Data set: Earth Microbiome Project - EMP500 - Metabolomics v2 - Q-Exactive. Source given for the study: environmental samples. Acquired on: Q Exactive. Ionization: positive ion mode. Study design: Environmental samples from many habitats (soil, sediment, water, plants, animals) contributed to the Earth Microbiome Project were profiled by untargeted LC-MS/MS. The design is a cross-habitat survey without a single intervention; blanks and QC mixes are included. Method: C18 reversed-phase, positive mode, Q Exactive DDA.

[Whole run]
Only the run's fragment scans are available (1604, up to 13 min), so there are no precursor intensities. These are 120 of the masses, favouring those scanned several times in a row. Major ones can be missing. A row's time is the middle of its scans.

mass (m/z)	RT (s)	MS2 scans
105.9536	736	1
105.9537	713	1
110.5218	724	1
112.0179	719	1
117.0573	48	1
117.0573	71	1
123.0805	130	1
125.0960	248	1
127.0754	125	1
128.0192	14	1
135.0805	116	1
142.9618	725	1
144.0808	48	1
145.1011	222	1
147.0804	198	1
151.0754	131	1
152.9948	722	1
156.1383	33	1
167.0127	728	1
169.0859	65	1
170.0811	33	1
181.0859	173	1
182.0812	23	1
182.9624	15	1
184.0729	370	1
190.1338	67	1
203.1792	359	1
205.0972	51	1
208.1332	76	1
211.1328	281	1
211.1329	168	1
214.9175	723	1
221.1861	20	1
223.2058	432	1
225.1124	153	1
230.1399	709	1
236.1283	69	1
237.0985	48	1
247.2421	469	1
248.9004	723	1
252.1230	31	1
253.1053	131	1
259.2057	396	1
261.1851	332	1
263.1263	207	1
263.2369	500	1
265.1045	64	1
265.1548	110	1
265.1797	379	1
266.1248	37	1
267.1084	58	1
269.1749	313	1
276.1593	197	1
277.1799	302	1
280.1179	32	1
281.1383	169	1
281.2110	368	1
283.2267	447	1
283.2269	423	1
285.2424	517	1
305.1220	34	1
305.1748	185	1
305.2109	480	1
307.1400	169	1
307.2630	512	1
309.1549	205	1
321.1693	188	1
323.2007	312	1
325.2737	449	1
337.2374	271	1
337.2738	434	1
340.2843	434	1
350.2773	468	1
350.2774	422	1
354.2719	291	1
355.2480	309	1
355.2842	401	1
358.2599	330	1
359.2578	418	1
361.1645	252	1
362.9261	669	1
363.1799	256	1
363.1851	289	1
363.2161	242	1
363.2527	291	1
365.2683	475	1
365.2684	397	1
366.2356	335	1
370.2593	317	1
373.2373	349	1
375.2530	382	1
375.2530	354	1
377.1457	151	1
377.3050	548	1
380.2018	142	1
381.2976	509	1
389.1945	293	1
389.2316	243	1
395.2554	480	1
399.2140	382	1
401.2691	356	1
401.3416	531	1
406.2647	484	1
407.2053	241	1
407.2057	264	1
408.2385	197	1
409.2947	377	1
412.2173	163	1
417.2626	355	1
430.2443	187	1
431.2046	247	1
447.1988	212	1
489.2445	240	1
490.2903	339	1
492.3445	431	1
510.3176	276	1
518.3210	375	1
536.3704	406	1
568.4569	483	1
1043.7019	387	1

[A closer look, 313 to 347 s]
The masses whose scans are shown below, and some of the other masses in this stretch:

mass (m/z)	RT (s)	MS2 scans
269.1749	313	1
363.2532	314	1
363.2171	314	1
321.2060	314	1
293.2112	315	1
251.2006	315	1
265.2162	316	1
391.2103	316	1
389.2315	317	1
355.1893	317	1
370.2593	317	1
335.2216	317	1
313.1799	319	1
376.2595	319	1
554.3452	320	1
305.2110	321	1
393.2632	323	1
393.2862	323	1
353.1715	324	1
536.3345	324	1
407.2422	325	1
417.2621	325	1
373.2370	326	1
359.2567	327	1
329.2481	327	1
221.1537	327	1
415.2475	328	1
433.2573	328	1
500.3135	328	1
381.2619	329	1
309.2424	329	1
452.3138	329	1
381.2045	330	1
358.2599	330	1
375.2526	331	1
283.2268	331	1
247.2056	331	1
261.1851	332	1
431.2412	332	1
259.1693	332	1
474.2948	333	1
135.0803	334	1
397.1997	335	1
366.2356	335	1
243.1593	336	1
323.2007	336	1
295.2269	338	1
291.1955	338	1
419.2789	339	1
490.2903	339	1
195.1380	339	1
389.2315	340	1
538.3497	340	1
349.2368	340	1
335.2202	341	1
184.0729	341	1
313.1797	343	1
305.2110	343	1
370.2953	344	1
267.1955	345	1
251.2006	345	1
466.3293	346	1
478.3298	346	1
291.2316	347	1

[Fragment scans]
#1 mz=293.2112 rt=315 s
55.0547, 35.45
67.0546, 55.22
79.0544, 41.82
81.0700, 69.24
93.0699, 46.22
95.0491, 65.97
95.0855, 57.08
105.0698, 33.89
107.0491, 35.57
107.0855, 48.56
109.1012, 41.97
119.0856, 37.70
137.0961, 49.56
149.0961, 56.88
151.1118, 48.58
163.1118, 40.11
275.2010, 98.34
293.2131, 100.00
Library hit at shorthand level: FA 18:3;O2 | C18H30O4 | [M+H-H2O]+. (fatty acid).
Peak assignments: 293.2131 = precursor | 275.2010 = C18H27O2+ (loss of H2O) | 163.1118 = C11H15O+ (loss of C7H14O2) | 151.1118 = C10H15O+ (loss of C8H14O2) | 149.0961 = C10H13O+ (loss of C8H16O2) | 137.0961 = C9H13O+ (loss of C9H16O2) | 119.0856 = C9H11+ (loss of C9H18O3) | 109.1012 = C8H13+ (loss of C10H16O3) | 107.0855 = C8H11+ (loss of C10H18O3) | 107.0491 = C7H7O+ (loss of C11H22O2) | 105.0698 = C8H9+ (loss of C10H20O3) | 95.0855 = C7H11+ (loss of C11H18O3) | 95.0491 = C6H7O+ (loss of C12H22O2) | 93.0699 = C7H9+ | 81.0700 = C6H9+ | 79.0544 = C6H7+ | 67.0546 = C5H7+ | 55.0547 = C4H7+

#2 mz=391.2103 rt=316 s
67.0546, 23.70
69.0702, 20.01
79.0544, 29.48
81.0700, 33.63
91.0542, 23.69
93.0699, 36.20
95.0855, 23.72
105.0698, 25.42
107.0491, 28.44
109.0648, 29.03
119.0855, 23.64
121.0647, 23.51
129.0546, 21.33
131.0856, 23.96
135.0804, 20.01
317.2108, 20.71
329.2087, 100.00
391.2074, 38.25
C20H32NaO6+; most likely C20H32O6 as [M+Na]+. No structure assigned. Estimated probability 0.72.
Peak assignments: 391.2074 = precursor | 329.2087 = C19H30NaO3+ (loss of CH2O3) | 317.2108 = C20H29O3+ | 129.0546 = C6H9O3+ | 121.0647 = C8H9O+ | 119.0855 = C9H11+ | 109.0648 = C7H9O+ | 107.0491 = C7H7O+ | 105.0698 = C8H9+ | 95.0855 = C7H11+ | 93.0699 = C7H9+ | 91.0542 = C7H7+ | 81.0700 = C6H9+ | 79.0544 = C6H7+ | 69.0702 = C5H9+ | 67.0546 = C5H7+

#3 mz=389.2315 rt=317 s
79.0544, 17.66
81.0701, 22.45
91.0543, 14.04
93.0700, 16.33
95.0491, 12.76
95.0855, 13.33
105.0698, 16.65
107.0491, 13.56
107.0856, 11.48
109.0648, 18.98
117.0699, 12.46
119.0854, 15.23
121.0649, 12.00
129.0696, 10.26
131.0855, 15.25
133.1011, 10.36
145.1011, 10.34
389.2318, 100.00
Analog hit: Canrenoic acid | CC12CCC(=O)C=C1C=CC1C2CCC2(C)C1CCC2(O)CCC(=O)O | [M+H]+ | delta +30.0106 | +CH2O. That gives C23H32O5 ([M+H]+). Treat the relationship as a lead only.
Peak assignments: 389.2318 = precursor | 129.0696 = C10H9+ | 121.0649 = C8H9O+ | 119.0854 = C9H11+ | 117.0699 = C9H9+ | 109.0648 = C7H9O+ | 107.0856 = C8H11+ | 107.0491 = C7H7O+ | 105.0698 = C8H9+ | 95.0855 = C7H11+ | 95.0491 = C6H7O+ | 93.0700 = C7H9+ | 91.0543 = C7H7+ | 81.0701 = C6H9+ | 79.0544 = C6H7+

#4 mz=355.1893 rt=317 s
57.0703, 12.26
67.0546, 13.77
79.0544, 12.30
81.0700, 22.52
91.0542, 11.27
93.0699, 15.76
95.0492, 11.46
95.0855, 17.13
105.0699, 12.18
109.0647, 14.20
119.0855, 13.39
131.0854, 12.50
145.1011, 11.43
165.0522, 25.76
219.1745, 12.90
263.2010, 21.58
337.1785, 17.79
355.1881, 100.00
C20H28NaO4+; most likely C20H28O4 as [M+Na]+. No structure assigned. A better scan would help confirm this. Estimated probability 0.76.
Peak assignments: 355.1881 = precursor | 337.1785 = C20H26NaO3+ (loss of H2O) | 263.2010 = C17H27O2+ (loss of C3HNaO2) | 219.1745 = C15H23O+ (loss of C5H5NaO3) | 165.0522 = C7H10NaO3+ (loss of C13H18O) | 119.0855 = C9H11+ | 109.0647 = C7H9O+ | 105.0699 = C8H9+ | 95.0855 = C7H11+ | 95.0492 = C6H7O+ | 93.0699 = C7H9+ | 91.0542 = C7H7+ | 81.0700 = C6H9+ | 79.0544 = C6H7+ | 67.0546 = C5H7+ | 57.0703 = C4H9+

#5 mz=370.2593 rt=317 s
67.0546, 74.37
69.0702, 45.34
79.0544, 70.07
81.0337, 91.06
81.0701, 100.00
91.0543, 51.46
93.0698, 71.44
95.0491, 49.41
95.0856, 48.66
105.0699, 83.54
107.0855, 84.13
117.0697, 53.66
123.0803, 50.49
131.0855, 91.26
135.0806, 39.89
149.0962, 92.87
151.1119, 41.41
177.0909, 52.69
Ion formula C20H36NO5+; adduct and structure open. Estimated probability 0.99.
Peak assignments: 177.0909 = C11H13O2+ | 151.1119 = C10H15O+ | 149.0962 = C10H13O+ | 123.0803 = C8H11O+ | 117.0697 = C9H9+ | 107.0855 = C8H11+ | 105.0699 = C8H9+ | 95.0856 = C7H11+ | 95.0491 = C6H7O+ | 93.0698 = C7H9+ | 91.0543 = C7H7+ | 81.0701 = C6H9+ | 81.0337 = C5H5O+ | 79.0544 = C6H7+ | 69.0702 = C5H9+ | 67.0546 = C5H7+

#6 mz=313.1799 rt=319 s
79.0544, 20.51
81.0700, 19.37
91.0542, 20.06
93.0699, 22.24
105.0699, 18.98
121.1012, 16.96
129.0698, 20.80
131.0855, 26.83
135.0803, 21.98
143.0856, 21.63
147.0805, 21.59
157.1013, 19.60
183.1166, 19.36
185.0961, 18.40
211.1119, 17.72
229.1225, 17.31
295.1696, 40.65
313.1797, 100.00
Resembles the [M+H]+ spectrum of a known compound (CCCCC=CC=CC1=C(C=CCCCCC(=O)O)CCC1=O, m/z 317.2111); the precursor differs by -H4. That gives C20H24O3 ([M+H]+). The formula is firmer than the structure.
Peak assignments: 313.1797 = precursor | 295.1696 = C20H23O2+ (loss of H2O) | 211.1119 = C15H15O+ (loss of C5H10O2) | 185.0961 = C13H13O+ (loss of C7H12O2) | 183.1166 = C14H15+ (loss of C6H10O3) | 157.1013 = C12H13+ (loss of C8H12O3) | 147.0805 = C10H11O+ (loss of C10H14O2) | 143.0856 = C11H11+ (loss of C9H14O3) | 129.0698 = C10H9+ (loss of C10H16O3) | 105.0699 = C8H9+ | 93.0699 = C7H9+ | 91.0542 = C7H7+ | 81.0700 = C6H9+ | 79.0544 = C6H7+

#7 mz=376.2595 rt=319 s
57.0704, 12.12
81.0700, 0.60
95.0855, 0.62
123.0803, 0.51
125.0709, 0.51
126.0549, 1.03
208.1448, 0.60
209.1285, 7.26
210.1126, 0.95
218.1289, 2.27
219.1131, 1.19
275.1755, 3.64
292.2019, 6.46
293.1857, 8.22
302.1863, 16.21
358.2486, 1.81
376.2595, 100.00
Ion formula C21H34N3O3+; adduct and structure open. Estimated probability 0.97.
Peak assignments: 376.2595 = precursor | 358.2486 = C21H32N3O2+ (loss of H2O) | 302.1863 = C17H24N3O2+ (loss of C4H10O) | 293.1857 = C16H25N2O3+ (loss of C5H9N) | 292.2019 = C16H26N3O2+ (loss of C5H8O) | 275.1755 = C16H23N2O2+ (loss of C5H11NO) | 219.1131 = C12H15N2O2+ (loss of C9H19NO) | 218.1289 = C12H16N3O+ (loss of C9H18O2) | 210.1126 = C11H16NO3+ (loss of C10H18N2) | 209.1285 = C11H17N2O2+ (loss of C10H17NO) | 126.0549 = C6H8NO2+ | 57.0704 = C4H9+

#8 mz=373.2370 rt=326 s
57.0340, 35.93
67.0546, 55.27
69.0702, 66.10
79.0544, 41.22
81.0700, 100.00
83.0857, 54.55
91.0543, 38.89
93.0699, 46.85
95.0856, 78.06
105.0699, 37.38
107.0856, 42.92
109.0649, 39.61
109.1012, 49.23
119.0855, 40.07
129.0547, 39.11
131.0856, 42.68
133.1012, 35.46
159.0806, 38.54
Ion formula C23H33O4+; adduct and structure open. Estimated probability 1.00.
Peak assignments: 159.0806 = C11H11O+ | 129.0547 = C6H9O3+ | 119.0855 = C9H11+ | 109.1012 = C8H13+ | 109.0649 = C7H9O+ | 107.0856 = C8H11+ | 105.0699 = C8H9+ | 95.0856 = C7H11+ | 93.0699 = C7H9+ | 91.0543 = C7H7+ | 83.0857 = C6H11+ | 81.0700 = C6H9+ | 79.0544 = C6H7+ | 69.0702 = C5H9+ | 67.0546 = C5H7+ | 57.0340 = C3H5O+

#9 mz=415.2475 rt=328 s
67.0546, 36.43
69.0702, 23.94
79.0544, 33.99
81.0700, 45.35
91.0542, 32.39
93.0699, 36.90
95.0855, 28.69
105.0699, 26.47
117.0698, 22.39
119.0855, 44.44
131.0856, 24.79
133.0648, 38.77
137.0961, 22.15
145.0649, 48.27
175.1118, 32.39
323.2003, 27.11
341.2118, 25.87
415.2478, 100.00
Ion formula C25H35O5+; adduct and structure open. Estimated probability 0.94.
Peak assignments: 415.2478 = precursor | 341.2118 = C22H29O3+ (loss of C3H6O2) | 323.2003 = C22H27O2+ (loss of C3H8O3) | 175.1118 = C12H15O+ | 145.0649 = C10H9O+ | 137.0961 = C9H13O+ | 133.0648 = C9H9O+ | 119.0855 = C9H11+ | 117.0698 = C9H9+ | 105.0699 = C8H9+ | 95.0855 = C7H11+ | 93.0699 = C7H9+ | 91.0542 = C7H7+ | 81.0700 = C6H9+ | 79.0544 = C6H7+ | 69.0702 = C5H9+ | 67.0546 = C5H7+

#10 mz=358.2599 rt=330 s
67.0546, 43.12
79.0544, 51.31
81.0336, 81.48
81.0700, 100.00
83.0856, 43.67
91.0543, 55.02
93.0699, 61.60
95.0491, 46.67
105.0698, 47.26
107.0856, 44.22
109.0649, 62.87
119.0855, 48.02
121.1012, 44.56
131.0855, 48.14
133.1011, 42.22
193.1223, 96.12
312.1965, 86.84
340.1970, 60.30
C19H36NO5+; most likely C19H32O5 as [M+NH4]+. No structure assigned. Estimated probability 0.96.
Peak assignments: 193.1223 = C12H17O2+ | 119.0855 = C9H11+ | 109.0649 = C7H9O+ | 107.0856 = C8H11+ | 105.0698 = C8H9+ | 95.0491 = C6H7O+ | 93.0699 = C7H9+ | 91.0543 = C7H7+ | 83.0856 = C6H11+ | 81.0700 = C6H9+ | 81.0336 = C5H5O+ | 79.0544 = C6H7+ | 67.0546 = C5H7+

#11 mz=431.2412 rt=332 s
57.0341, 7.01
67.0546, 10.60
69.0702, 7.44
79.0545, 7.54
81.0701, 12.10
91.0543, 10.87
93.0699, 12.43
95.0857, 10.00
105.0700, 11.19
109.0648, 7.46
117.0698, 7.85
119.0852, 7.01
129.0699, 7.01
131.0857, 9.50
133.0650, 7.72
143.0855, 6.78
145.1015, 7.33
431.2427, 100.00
Ion formula probably C23H36NaO6+. Another ion of the same compound would help confirm this. Estimated probability 0.80.
Peak assignments: 431.2427 = precursor | 143.0855 = C11H11+ | 133.0650 = C9H9O+ | 129.0699 = C10H9+ | 119.0852 = C9H11+ | 117.0698 = C9H9+ | 109.0648 = C7H9O+ | 105.0700 = C8H9+ | 95.0857 = C7H11+ | 93.0699 = C7H9+ | 91.0543 = C7H7+ | 81.0701 = C6H9+ | 79.0545 = C6H7+ | 69.0702 = C5H9+ | 67.0546 = C5H7+ | 57.0341 = C3H5O+

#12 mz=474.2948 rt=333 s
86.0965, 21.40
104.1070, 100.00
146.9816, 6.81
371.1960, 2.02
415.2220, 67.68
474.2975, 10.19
A weak lead: LPC O-14:1, C22H46NO6P, [M+Na]+. Estimated probability 0.65.
Peak assignments: 474.2975 = precursor | 415.2220 = C19H37NaO6P+ (loss of C3H9N) | 146.9816 = C2H5NaO4P+ | 104.1070 = C5H14NO+ | 86.0965 = C5H12N+

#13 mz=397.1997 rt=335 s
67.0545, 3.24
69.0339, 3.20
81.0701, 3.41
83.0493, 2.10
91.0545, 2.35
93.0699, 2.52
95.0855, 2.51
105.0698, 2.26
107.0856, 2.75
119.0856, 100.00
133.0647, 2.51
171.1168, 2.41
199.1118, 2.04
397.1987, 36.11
Ion formula C24H29O5+; adduct and structure open. Estimated probability 0.94.
Peak assignments: 397.1987 = precursor | 119.0856 = C9H11+

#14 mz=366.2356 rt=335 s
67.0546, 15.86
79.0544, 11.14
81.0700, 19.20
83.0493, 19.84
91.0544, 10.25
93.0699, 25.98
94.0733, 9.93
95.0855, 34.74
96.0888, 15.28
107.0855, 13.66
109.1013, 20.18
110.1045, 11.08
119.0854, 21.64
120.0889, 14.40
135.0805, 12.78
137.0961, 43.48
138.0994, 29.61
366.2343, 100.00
Ion formula probably C21H33O5+. The selected precursor is its M+1 isotope peak. Estimated probability 0.53.

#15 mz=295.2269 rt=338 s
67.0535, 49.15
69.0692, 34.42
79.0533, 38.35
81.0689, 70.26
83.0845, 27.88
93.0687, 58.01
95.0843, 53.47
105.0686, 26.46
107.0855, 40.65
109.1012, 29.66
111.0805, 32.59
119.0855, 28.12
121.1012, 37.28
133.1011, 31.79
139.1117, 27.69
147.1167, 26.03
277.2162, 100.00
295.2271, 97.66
Ion formula C18H31O3+; adduct and structure open. Estimated probability 1.00.
Peak assignments: 295.2271 = precursor | 277.2162 = C18H29O2+ (loss of H2O) | 147.1167 = C11H15+ (loss of C7H16O3) | 139.1117 = C9H15O+ (loss of C9H16O2) | 119.0855 = C9H11+ (loss of C9H20O3) | 111.0805 = C7H11O+ (loss of C11H20O2) | 109.1012 = C8H13+ (loss of C10H18O3) | 107.0855 = C8H11+ (loss of C10H20O3) | 81.0689 = C6H9+ | 79.0533 = C6H7+ | 69.0692 = C5H9+ | 67.0535 = C5H7+

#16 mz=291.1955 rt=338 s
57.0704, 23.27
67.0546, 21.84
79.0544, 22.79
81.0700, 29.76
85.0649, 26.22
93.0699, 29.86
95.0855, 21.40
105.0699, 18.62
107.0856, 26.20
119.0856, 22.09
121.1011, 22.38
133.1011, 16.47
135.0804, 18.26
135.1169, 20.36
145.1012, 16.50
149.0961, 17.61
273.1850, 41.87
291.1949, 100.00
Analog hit: FA 18:4;O | [M+H-H2O]+ | delta +15.9949 | +O. That gives C18H27O3+. Probably an extra oxygen (hydroxylated or oxidized form); the site is not known. The scaffold is a hypothesis.
Peak assignments: 291.1949 = precursor | 273.1850 = C18H25O2+ (loss of H2O) | 149.0961 = C10H13O+ (loss of C8H14O2) | 135.1169 = C10H15+ (loss of C8H12O3) | 119.0856 = C9H11+ (loss of C9H16O3) | 107.0856 = C8H11+ (loss of C10H16O3) | 105.0699 = C8H9+ (loss of C10H18O3) | 95.0855 = C7H11+ (loss of C11H16O3) | 93.0699 = C7H9+ (loss of C11H18O3) | 85.0649 = C5H9O+ | 81.0700 = C6H9+ | 79.0544 = C6H7+ | 67.0546 = C5H7+

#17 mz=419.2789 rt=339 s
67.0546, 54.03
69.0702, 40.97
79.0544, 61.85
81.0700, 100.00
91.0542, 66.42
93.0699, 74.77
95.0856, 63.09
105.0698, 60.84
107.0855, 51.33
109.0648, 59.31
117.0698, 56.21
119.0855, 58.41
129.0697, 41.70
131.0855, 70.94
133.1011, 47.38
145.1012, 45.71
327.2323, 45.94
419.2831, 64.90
Ion formula C25H39O5+; adduct and structure open. Estimated probability 1.00.
Peak assignments: 419.2831 = precursor | 327.2323 = C22H31O2+ (loss of C3H8O3) | 129.0697 = C10H9+ | 119.0855 = C9H11+ | 117.0698 = C9H9+ | 109.0648 = C7H9O+ | 107.0855 = C8H11+ | 105.0698 = C8H9+ | 95.0856 = C7H11+ | 93.0699 = C7H9+ | 91.0542 = C7H7+ | 81.0700 = C6H9+ | 79.0544 = C6H7+ | 69.0702 = C5H9+ | 67.0546 = C5H7+

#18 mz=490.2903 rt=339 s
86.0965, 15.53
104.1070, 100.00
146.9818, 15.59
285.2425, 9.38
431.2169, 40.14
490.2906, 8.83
C22H46NO7P, seen as [M+Na]+: LPC 14:0. The spectrum gives chain length, not branching or attachment site. (lysophosphatidylcholine).
Peak assignments: 490.2906 = precursor | 431.2169 = C19H37NaO7P+ (loss of C3H9N) | 285.2425 = C17H33O3+ | 146.9818 = C2H5NaO4P+ | 104.1070 = C5H14NO+ | 86.0965 = C5H12N+

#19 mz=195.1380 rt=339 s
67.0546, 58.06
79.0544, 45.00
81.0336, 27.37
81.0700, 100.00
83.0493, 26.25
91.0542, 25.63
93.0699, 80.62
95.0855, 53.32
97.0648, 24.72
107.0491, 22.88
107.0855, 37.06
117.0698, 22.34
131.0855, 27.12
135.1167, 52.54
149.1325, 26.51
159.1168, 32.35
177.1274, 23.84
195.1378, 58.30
Ion formula C12H19O2+; adduct and structure open. Estimated probability 1.00.
Peak assignments: 195.1378 = precursor | 177.1274 = C12H17O+ (loss of H2O) | 159.1168 = C12H15+ (loss of 2 H2O) | 149.1325 = C11H17+ (loss of CH2O2) | 135.1167 = C10H15+ (loss of C2H4O2) | 117.0698 = C9H9+ | 107.0855 = C8H11+ (loss of C4H8O2) | 107.0491 = C7H7O+ (loss of C5H12O) | 97.0648 = C6H9O+ (loss of C6H10O) | 95.0855 = C7H11+ (loss of C5H8O2) | 93.0699 = C7H9+ (loss of C5H10O2) | 91.0542 = C7H7+ (loss of C5H12O2) | 83.0493 = C5H7O+ (loss of C7H12O) | 81.0700 = C6H9+ (loss of C6H10O2) | 81.0336 = C5H5O+ (loss of C7H14O) | 79.0544 = C6H7+ (loss of C6H12O2) | 67.0546 = C5H7+ (loss of C7H12O2)

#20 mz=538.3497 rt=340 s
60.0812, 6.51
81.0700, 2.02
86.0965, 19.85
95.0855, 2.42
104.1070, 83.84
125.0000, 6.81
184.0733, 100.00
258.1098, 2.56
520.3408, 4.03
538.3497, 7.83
[M+H]+ of LPC 18:1;O, C26H52NO8P. Estimated probability 0.91.
Peak assignments: 538.3497 = precursor | 520.3408 = C26H51NO7P+ (loss of H2O) | 184.0733 = C5H15NO4P+ | 125.0000 = C2H6O4P+ | 104.1070 = C5H14NO+ | 86.0965 = C5H12N+ | 60.0812 = C3H10N+

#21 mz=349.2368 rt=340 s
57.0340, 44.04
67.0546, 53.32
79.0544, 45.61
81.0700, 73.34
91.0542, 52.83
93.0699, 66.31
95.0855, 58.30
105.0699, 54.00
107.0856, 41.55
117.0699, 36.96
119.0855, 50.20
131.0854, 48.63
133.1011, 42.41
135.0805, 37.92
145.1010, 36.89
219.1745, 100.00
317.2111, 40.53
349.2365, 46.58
Ion formula C21H33O4+; adduct and structure open. Estimated probability 0.98.
Peak assignments: 349.2365 = precursor | 317.2111 = C20H29O3+ (loss of CH4O) | 219.1745 = C15H23O+ (loss of C6H10O3) | 119.0855 = C9H11+ | 117.0699 = C9H9+ | 107.0856 = C8H11+ | 105.0699 = C8H9+ | 95.0855 = C7H11+ | 93.0699 = C7H9+ | 91.0542 = C7H7+ | 81.0700 = C6H9+ | 79.0544 = C6H7+ | 67.0546 = C5H7+ | 57.0340 = C3H5O+

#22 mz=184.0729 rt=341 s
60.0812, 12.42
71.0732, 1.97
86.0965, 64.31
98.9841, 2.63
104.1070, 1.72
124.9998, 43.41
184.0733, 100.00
Ion formula C5H15NO4P+; adduct and structure open. Estimated probability 1.00.
Peak assignments: 184.0733 = precursor | 124.9998 = C2H6O4P+ (loss of C3H9N) | 98.9841 = H4O4P+ (loss of C5H11N) | 86.0965 = C5H12N+ (loss of H3PO4) | 60.0812 = C3H10N+ (loss of C2H5O4P)

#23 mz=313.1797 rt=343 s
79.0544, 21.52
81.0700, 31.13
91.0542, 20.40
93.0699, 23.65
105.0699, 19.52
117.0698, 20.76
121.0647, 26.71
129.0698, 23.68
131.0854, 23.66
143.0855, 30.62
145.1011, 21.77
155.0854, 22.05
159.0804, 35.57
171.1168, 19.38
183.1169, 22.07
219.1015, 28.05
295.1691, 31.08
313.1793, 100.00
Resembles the [M+H-H2O]+ spectrum of prostaglandin J2 (CCCCCC(O)C=CC1=C(C=CCCCCC(=O)O)CCC1=O, m/z 317.2111); the precursor differs by -H4. Ion formula C20H25O3+. The formula is firmer than the structure.
Peak assignments: 313.1793 = precursor | 295.1691 = C20H23O2+ (loss of H2O) | 183.1169 = C14H15+ (loss of C6H10O3) | 171.1168 = C13H15+ (loss of C7H10O3) | 159.0804 = C11H11O+ (loss of C9H14O2) | 155.0854 = C12H11+ (loss of C8H14O3) | 143.0855 = C11H11+ (loss of C9H14O3) | 129.0698 = C10H9+ (loss of C10H16O3) | 121.0647 = C8H9O+ (loss of C12H16O2) | 117.0698 = C9H9+ (loss of C11H16O3) | 105.0699 = C8H9+ | 93.0699 = C7H9+ | 91.0542 = C7H7+ | 81.0700 = C6H9+ | 79.0544 = C6H7+

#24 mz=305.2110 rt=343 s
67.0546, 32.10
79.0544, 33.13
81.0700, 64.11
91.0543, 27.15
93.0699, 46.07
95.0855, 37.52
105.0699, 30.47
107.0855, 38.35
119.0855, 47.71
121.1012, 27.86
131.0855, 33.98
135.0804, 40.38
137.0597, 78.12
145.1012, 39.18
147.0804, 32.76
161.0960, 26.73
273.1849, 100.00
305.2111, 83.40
Ion formula C19H29O3+; adduct and structure open. Estimated probability 1.00.
Candidates for C19H28O3 [M+H]+, with the chance of each: 12% CCC=CC=C1C(=O)C=CC1CCCCCCCC(=O)OC | 88% something else
Peak assignments: 305.2111 = precursor | 273.1849 = C18H25O2+ (loss of CH4O) | 161.0960 = C11H13O+ (loss of C8H16O2) | 147.0804 = C10H11O+ (loss of C9H18O2) | 137.0597 = C8H9O2+ (loss of C11H20O) | 119.0855 = C9H11+ (loss of C10H18O3) | 107.0855 = C8H11+ (loss of C11H18O3) | 105.0699 = C8H9+ | 95.0855 = C7H11+ | 93.0699 = C7H9+ | 91.0543 = C7H7+ | 81.0700 = C6H9+ | 79.0544 = C6H7+ | 67.0546 = C5H7+

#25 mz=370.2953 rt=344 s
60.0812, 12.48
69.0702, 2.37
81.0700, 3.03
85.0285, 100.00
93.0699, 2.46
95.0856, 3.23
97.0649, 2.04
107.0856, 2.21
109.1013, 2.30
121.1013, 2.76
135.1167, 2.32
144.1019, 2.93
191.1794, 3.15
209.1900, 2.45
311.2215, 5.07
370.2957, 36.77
Level 3: CAR 14:1 | C21H39NO4 | [M+H]+. The chain is known only by its carbons and double bonds.
Peak assignments: 370.2957 = precursor | 311.2215 = C18H31O4+ (loss of C3H9N) | 85.0285 = C4H5O2+ | 60.0812 = C3H10N+

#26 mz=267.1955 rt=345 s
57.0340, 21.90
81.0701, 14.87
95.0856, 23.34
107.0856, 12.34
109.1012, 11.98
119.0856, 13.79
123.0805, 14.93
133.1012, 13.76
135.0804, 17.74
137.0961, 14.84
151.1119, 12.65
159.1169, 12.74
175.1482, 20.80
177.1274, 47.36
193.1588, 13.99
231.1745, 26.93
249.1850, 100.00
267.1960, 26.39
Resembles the [M+H-2H2O]+ spectrum of FA 18:2;O3 (m/z 293.2111); the precursor differs by -C2H2. Ion formula C16H27O3+. Treat the relationship as a lead only.
Peak assignments: 267.1960 = precursor | 249.1850 = C16H25O2+ (loss of H2O) | 231.1745 = C16H23O+ (loss of 2 H2O) | 151.1119 = C10H15O+ (loss of C6H12O2) | 137.0961 = C9H13O+ (loss of C7H14O2) | 123.0805 = C8H11O+ (loss of C8H16O2) | 119.0856 = C9H11+ (loss of C7H16O3) | 109.1012 = C8H13+ (loss of C8H14O3) | 107.0856 = C8H11+ (loss of C8H16O3) | 95.0856 = C7H11+ (loss of C9H16O3) | 81.0701 = C6H9+ (loss of C10H18O3)

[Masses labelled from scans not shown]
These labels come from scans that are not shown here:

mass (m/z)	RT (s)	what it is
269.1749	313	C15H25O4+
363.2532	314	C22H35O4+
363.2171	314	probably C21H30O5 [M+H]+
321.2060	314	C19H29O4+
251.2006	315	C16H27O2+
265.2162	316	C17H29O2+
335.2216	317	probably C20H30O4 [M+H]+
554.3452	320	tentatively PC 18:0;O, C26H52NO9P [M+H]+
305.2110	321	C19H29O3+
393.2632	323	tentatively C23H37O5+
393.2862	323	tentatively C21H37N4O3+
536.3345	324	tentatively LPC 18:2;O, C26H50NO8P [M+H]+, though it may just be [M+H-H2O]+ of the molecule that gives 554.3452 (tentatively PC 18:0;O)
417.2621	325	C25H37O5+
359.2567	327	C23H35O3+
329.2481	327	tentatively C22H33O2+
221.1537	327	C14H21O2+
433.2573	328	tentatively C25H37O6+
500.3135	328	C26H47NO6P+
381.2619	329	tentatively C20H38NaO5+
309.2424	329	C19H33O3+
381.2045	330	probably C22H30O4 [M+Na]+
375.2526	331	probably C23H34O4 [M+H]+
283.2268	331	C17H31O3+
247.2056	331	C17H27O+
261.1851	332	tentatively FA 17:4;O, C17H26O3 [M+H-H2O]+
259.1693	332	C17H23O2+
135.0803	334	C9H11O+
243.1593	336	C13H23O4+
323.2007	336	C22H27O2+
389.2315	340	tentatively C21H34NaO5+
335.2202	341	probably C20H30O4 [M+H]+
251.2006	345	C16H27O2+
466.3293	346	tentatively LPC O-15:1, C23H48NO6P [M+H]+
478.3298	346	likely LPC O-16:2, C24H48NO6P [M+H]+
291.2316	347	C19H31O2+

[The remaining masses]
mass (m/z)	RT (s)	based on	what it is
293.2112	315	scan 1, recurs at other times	putatively FA 18:3;O2, C18H30O4 [M+H-H2O]+ (perhaps background, or a peak's tail)
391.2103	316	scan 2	probably C20H32O6 [M+Na]+
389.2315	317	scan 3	probably C23H32O5 [M+H]+
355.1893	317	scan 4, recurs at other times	probably C20H28O4 [M+Na]+ (perhaps background, or a peak's tail)
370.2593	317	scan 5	C20H36NO5+
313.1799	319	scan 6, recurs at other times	probably C20H24O3 [M+H]+ (perhaps background, or a peak's tail)
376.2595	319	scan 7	C21H34N3O3+
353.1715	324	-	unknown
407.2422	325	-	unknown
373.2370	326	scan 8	C23H33O4+
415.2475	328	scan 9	C25H35O5+
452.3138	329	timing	probably [M+H]+ of the molecule that gives 474.2948 (tentatively LPC O-14:1)
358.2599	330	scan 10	probably C19H32O5 [M+NH4]+
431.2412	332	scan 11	tentatively C23H36NaO6+
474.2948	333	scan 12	tentatively LPC O-14:1, C22H46NO6P [M+Na]+
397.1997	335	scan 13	C24H29O5+
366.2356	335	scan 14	perhaps an isotope peak of C21H33O5+
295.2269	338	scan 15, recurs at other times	C18H31O3+ (perhaps background, or a peak's tail)
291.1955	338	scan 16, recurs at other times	C18H27O3+ (perhaps background, or a peak's tail)
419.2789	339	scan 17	C25H39O5+
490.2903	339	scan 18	putatively LPC 14:0, C22H46NO7P [M+Na]+
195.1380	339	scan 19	C12H19O2+
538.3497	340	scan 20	LPC 18:1;O, C26H52NO8P [M+H]+
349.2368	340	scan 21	C21H33O4+
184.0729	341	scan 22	C5H15NO4P+
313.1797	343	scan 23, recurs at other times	C20H25O3+ (perhaps background, or a peak's tail)
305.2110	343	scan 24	C19H29O3+
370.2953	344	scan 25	CAR 14:1, C21H39NO4 [M+H]+
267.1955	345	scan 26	C16H27O3+

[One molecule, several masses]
- At 333 s, 2 masses probably come from one molecule, tentatively LPC O-14:1 (C22H46NO6P): 474.2948 [M+Na]+ and 452.3138 [M+H]+.